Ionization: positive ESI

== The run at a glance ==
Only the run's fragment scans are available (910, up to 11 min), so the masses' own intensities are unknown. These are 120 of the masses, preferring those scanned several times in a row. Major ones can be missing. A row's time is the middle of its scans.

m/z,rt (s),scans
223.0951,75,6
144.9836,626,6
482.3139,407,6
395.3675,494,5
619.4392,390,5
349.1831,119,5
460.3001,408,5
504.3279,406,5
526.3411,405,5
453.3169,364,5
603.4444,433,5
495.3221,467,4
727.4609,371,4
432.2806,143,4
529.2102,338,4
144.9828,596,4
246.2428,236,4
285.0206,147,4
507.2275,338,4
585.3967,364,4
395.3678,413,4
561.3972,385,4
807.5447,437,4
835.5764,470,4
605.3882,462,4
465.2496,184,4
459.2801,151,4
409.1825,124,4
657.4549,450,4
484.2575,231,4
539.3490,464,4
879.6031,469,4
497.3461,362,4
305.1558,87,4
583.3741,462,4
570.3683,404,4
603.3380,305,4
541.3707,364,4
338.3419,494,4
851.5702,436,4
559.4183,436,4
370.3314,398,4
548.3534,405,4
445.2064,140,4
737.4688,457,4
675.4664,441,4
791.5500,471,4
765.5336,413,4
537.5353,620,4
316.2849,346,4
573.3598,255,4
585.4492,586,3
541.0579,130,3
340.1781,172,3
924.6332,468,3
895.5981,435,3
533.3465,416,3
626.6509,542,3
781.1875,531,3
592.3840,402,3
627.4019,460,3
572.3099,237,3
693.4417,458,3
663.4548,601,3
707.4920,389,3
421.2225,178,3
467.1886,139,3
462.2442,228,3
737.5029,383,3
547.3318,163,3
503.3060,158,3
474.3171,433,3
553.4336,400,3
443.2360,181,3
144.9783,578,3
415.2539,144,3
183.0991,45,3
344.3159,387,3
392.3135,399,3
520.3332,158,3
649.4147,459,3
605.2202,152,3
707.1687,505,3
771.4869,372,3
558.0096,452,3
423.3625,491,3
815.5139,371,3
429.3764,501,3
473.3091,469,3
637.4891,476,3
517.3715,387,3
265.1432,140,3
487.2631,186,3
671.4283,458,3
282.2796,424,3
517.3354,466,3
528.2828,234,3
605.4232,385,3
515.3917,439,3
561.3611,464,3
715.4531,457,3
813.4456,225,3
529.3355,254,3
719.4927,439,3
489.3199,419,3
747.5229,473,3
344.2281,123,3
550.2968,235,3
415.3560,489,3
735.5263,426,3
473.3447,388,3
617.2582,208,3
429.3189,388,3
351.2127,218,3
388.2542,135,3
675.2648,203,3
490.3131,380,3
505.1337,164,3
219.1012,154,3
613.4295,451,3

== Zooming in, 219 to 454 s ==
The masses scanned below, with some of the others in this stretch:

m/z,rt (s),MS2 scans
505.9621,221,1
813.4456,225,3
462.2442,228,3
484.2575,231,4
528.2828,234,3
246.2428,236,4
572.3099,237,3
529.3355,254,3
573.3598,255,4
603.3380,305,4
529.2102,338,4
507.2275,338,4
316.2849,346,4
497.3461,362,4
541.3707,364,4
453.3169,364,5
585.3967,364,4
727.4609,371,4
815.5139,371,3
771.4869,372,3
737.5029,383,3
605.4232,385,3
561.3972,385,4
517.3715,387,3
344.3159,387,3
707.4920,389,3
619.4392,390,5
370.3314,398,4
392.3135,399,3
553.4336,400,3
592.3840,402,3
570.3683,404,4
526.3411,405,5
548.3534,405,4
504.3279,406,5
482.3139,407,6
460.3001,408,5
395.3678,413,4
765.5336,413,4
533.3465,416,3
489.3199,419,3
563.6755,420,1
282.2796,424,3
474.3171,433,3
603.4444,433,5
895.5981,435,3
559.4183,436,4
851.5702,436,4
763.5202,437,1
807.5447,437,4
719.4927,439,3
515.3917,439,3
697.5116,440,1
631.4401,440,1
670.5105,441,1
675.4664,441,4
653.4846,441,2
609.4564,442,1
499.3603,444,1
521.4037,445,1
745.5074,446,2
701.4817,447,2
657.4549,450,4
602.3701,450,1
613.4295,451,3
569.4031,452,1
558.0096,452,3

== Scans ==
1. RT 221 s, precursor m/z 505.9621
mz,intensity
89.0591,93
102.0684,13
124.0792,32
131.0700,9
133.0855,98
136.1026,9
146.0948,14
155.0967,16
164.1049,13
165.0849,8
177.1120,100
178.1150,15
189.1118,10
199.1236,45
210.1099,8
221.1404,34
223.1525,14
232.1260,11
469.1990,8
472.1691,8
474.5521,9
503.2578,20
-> Fragments with one fitting formula: 131.0700 C6H11O3+, 89.0591 C4H9O2+. Often a marker: 89.0591 (polyethylene glycol unit); isomers are possible.

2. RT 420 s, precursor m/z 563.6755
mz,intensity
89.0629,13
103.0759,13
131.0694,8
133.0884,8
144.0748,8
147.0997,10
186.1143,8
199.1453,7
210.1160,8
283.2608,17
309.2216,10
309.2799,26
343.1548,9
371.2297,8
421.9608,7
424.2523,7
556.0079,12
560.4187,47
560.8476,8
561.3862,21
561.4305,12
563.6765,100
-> Fragments with one fitting formula: 103.0759 C5H11O2+.

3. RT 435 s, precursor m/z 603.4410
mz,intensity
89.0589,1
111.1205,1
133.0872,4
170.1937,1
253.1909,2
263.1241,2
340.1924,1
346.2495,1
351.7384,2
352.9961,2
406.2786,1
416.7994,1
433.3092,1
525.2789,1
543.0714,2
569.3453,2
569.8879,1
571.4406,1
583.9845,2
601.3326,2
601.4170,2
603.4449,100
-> Tentative composition C31H64NaO9+. Another ion of the same compound would help confirm this.

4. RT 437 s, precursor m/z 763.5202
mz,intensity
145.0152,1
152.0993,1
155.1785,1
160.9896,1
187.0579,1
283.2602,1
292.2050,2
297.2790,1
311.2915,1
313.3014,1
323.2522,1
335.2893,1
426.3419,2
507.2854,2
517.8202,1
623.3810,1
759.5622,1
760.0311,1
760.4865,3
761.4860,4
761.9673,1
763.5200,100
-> Tentative composition C38H76NaO13+. Another ion of the same compound would help confirm this.

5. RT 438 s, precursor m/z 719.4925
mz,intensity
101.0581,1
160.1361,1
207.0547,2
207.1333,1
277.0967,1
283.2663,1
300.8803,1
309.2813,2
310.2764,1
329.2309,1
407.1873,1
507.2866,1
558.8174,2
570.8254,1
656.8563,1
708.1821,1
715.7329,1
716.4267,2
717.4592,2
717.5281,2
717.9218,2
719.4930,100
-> Tentative composition C36H72NaO12+. A better scan would help confirm this.

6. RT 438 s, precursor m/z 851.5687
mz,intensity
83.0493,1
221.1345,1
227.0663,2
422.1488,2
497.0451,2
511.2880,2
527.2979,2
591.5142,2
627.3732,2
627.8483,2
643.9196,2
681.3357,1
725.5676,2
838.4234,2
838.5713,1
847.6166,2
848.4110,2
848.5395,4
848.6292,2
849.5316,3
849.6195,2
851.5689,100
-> Tentative composition C42H84NaO15+. Another ion of the same compound would help confirm this.

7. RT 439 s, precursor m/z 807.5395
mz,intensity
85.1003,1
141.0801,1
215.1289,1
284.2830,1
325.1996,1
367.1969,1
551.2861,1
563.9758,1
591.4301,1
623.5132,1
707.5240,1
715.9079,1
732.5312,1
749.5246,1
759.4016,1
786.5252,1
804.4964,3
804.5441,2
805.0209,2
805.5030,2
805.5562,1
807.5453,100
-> Tentative composition C40H80NaO14+. Another ion of the same compound would help confirm this.

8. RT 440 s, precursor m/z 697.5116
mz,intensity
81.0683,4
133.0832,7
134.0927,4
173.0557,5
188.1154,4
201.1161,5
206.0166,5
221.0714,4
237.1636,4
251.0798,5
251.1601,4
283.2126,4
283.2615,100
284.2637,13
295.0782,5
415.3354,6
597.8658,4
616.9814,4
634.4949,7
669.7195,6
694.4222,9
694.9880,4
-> Tentative composition C36H73O12+. Another ion of the same compound would help confirm this. Confidence 0.67.

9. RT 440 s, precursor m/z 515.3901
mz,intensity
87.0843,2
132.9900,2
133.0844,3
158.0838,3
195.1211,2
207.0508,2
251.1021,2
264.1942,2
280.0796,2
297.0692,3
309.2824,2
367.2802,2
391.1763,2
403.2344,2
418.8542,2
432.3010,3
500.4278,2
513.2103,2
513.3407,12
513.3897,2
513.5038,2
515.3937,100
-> Tentative composition C27H56NaO7+. A better scan would help confirm this.

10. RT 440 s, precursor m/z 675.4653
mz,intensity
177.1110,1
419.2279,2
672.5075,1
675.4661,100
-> Tentative composition C34H68NaO11+. A better scan would help confirm this.

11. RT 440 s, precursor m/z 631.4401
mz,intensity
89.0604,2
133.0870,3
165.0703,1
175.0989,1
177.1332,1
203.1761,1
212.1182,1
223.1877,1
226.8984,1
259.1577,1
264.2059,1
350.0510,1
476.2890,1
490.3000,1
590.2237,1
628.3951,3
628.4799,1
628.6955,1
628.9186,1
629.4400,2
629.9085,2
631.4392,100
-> Tentative composition C32H64NaO10+. A better scan would help confirm this.

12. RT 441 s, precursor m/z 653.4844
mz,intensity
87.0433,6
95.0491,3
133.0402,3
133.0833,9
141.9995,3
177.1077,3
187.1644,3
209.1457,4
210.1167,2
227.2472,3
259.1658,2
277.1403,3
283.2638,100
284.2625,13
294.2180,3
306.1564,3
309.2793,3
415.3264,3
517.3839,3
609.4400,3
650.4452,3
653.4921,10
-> Tentative composition C34H69O11+. A better scan would help confirm this. Confidence 0.80.

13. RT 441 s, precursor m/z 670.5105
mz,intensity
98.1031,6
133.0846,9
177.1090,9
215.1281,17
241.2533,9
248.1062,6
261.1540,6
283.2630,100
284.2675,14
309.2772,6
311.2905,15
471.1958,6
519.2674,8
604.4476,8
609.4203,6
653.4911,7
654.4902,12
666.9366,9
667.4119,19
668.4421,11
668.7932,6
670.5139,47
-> [M+NH4]+ of C34H68O11; a weak lead is CCCCCCCCCCCCCCCC(=O)OCCOCCOCCOCCOCCOCCOCCOCCOCCO or something close to it. A better scan would help confirm this. Confidence 0.65.

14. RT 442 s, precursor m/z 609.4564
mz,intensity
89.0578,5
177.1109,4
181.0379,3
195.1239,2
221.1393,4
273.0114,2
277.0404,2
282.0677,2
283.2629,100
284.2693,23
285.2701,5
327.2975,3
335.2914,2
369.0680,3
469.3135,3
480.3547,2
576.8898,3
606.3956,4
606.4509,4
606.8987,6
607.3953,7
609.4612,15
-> Tentative composition C32H65O10+. A better scan would help confirm this. Confidence 0.81.
Chance of each structure for C32H64O10 [M+H]+:
CCCCCCCCCCCCCCCC(=O)OCCOCCOCCOCCOCCOCCOCCOCCO, p=15%
none of these, p=85%

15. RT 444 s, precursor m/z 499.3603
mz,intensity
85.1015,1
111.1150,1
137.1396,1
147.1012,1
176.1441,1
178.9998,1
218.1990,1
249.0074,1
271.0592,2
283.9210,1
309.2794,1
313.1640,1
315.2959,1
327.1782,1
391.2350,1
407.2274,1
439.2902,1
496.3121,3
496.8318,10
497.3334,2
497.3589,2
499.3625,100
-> Composition C26H52NaO7+; not identified further. Another ion of the same compound would help confirm this.

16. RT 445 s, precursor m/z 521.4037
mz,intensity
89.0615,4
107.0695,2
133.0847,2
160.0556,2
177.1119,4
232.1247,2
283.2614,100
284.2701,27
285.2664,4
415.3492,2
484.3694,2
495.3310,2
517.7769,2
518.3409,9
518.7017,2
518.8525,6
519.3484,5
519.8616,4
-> [M+H]+ of C28H56O8; a weak lead is CCCCCCCCCCCCCCCC(=O)OCCOCCOCCOCCOCCOCCO or something close to it. Confidence 0.65.

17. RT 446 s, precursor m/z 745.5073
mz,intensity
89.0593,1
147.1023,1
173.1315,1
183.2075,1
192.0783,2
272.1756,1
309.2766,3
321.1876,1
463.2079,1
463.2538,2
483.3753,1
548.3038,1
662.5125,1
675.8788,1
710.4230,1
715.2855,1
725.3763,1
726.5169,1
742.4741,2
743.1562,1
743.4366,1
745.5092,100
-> Tentative composition C38H74NaO12+. A better scan would help confirm this.

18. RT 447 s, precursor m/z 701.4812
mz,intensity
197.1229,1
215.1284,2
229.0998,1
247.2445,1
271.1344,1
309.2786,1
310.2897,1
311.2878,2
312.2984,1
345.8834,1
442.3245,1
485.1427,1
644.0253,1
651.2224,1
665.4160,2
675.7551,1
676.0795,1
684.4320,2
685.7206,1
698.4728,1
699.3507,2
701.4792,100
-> Tentative composition C36H70NaO11+. A better scan would help confirm this.

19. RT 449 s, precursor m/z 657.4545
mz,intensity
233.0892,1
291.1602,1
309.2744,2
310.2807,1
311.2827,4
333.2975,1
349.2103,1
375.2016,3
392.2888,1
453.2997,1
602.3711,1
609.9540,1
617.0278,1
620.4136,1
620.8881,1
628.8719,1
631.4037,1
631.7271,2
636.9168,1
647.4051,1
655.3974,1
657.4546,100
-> Tentative composition C34H66NaO10+. A better scan would help confirm this.

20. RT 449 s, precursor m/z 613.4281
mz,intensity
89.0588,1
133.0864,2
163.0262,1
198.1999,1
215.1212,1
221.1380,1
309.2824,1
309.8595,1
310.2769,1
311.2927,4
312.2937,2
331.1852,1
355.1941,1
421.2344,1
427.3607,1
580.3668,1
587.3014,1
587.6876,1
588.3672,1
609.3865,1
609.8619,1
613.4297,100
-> Composition C32H62NaO9+; not identified further. A better scan would help confirm this.

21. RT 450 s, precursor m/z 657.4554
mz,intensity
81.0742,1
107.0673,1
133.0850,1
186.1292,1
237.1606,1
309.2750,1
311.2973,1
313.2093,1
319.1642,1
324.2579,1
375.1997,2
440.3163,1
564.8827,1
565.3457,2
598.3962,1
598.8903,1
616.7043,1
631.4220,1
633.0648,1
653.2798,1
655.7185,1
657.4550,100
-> Composition C34H66NaO10+; not identified further. A better scan would help confirm this.

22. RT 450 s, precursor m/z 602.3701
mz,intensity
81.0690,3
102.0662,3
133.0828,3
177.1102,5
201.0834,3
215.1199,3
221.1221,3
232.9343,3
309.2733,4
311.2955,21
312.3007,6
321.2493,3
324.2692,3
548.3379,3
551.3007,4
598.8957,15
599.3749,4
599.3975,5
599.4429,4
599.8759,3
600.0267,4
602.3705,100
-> Mass differences fit 3 H2O to 548.3379. Fragments with one fitting formula: 102.0662 C3H8N3O+, 81.0690 C6H9+.

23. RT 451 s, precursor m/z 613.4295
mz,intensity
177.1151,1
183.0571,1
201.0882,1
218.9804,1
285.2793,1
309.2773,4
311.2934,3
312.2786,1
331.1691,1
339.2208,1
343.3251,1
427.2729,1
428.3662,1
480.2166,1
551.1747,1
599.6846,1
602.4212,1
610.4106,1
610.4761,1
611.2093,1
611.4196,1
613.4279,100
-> Tentative composition C32H62NaO9+. A better scan would help confirm this.

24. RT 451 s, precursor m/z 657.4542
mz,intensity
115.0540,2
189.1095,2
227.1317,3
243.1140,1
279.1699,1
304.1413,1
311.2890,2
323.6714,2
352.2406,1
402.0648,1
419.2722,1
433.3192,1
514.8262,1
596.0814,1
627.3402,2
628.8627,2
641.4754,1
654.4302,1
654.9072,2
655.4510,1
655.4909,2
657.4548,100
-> Composition C34H66NaO10+; not identified further. A better scan would help confirm this.

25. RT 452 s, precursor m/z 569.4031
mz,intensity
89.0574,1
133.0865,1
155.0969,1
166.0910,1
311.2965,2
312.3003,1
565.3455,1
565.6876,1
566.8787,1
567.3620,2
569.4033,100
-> Tentative composition C30H58NaO8+. A better scan would help confirm this.

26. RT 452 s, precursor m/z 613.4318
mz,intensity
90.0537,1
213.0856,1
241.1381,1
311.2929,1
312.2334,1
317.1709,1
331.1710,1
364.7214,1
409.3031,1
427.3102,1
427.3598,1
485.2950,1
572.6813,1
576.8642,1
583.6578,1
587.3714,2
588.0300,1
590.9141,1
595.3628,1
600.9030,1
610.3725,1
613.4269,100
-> Tentative composition C32H62NaO9+. A better scan would help confirm this.

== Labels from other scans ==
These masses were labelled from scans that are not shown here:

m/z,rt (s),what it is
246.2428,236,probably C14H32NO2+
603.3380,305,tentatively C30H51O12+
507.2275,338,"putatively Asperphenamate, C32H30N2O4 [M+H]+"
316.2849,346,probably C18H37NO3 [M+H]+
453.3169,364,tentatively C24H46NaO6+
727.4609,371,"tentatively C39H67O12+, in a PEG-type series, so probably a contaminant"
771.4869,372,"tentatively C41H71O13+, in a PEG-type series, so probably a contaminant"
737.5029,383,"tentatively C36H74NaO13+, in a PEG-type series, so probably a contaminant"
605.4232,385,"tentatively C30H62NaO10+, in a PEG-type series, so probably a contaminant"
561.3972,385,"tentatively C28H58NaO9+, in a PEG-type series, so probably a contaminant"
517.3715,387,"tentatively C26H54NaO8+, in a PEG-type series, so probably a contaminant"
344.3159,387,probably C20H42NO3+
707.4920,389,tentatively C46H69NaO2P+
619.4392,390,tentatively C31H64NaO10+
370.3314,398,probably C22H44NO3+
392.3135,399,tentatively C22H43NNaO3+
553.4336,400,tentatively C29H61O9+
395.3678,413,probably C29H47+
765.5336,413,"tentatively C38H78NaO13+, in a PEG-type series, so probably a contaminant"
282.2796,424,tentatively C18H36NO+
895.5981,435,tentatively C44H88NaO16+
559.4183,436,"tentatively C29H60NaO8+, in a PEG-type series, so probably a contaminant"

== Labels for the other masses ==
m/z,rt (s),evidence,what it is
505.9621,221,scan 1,no label
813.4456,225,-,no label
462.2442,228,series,"likely a PEG-type polymer or detergent, in a series with steps of C2H4O"
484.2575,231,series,"likely a PEG-type polymer or detergent, in a series with steps of C2H4O"
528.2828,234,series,"likely a PEG-type polymer or detergent, in a series with steps of C2H4O"
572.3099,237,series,"likely a PEG-type polymer or detergent, in a series with steps of C2H4O"
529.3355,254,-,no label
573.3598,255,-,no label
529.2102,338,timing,probably [M+Na]+ of the molecule that gives 507.2275 (putatively Asperphenamate)
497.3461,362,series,"likely a PEG-type polymer or detergent, in a series with steps of C2H4O"
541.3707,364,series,"likely a PEG-type polymer or detergent, in a series with steps of C2H4O"
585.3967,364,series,"likely a PEG-type polymer or detergent, in a series with steps of C2H4O"
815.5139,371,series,"likely a PEG-type polymer or detergent, in a series with steps of C2H4O"
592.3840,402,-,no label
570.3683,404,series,"likely a PEG-type polymer or detergent, in a series with steps of C2H4O"
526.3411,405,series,"likely a PEG-type polymer or detergent, in a series with steps of C2H4O"
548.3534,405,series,"likely a PEG-type polymer or detergent, in a series with steps of C2H4O"
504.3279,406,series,"likely a PEG-type polymer or detergent, in a series with steps of C2H4O"
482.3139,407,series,"likely a PEG-type polymer or detergent, in a series with steps of C2H4O"
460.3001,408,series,"likely a PEG-type polymer or detergent, in a series with steps of C2H4O"
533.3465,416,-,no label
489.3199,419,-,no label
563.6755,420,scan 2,no label
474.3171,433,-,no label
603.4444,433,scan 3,"tentatively C31H64NaO9+, in a PEG-type series, so probably a contaminant"
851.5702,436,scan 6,tentatively C42H84NaO15+
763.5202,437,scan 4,tentatively C38H76NaO13+
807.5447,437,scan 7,tentatively C40H80NaO14+
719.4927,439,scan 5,tentatively C36H72NaO12+
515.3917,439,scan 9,"tentatively C27H56NaO7+, in a PEG-type series, so probably a contaminant"
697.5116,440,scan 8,tentatively C36H73O12+
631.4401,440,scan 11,tentatively C32H64NaO10+
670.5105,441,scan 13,"tentatively CCCCCCCCCCCCCCCC(=O)OCCOCCOCCOCCOCCOCCOCCOCCOCCO or an isomer, C34H68O11 [M+NH4]+, usually a lab contaminant"
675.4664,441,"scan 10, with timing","probably [M+Na]+ of the molecule that gives 670.5105 (C34H68O11), usually a lab contaminant"
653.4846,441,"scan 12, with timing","probably [M+H]+ of the molecule that gives 670.5105 (C34H68O11), usually a lab contaminant"
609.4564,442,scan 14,tentatively C32H65O10+
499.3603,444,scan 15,probably C26H52NaO7+
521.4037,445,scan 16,"tentatively CCCCCCCCCCCCCCCC(=O)OCCOCCOCCOCCOCCOCCO or an isomer, C28H56O8 [M+H]+, usually a lab contaminant"
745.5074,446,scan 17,tentatively C38H74NaO12+
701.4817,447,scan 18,tentatively C36H70NaO11+
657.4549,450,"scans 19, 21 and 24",tentatively C34H66NaO10+
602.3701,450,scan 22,no label
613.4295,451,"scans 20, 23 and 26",probably C32H62NaO9+
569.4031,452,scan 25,tentatively C30H58NaO8+
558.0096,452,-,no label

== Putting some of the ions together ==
- At 338 s, 2 masses probably come from one molecule, putatively Asperphenamate (C32H30N2O4): 507.2275 [M+H]+ and 529.2102 [M+Na]+.
- At 441 s, 3 masses probably come from one molecule, tentatively CCCCCCCCCCCCCCCC(=O)OCCOCCOCCOCCOCCOCCOCCOCCOCCO or an isomer (C34H68O11), usually a lab contaminant: 670.5105 [M+NH4]+, 653.4846 [M+H]+ and 675.4664 [M+Na]+.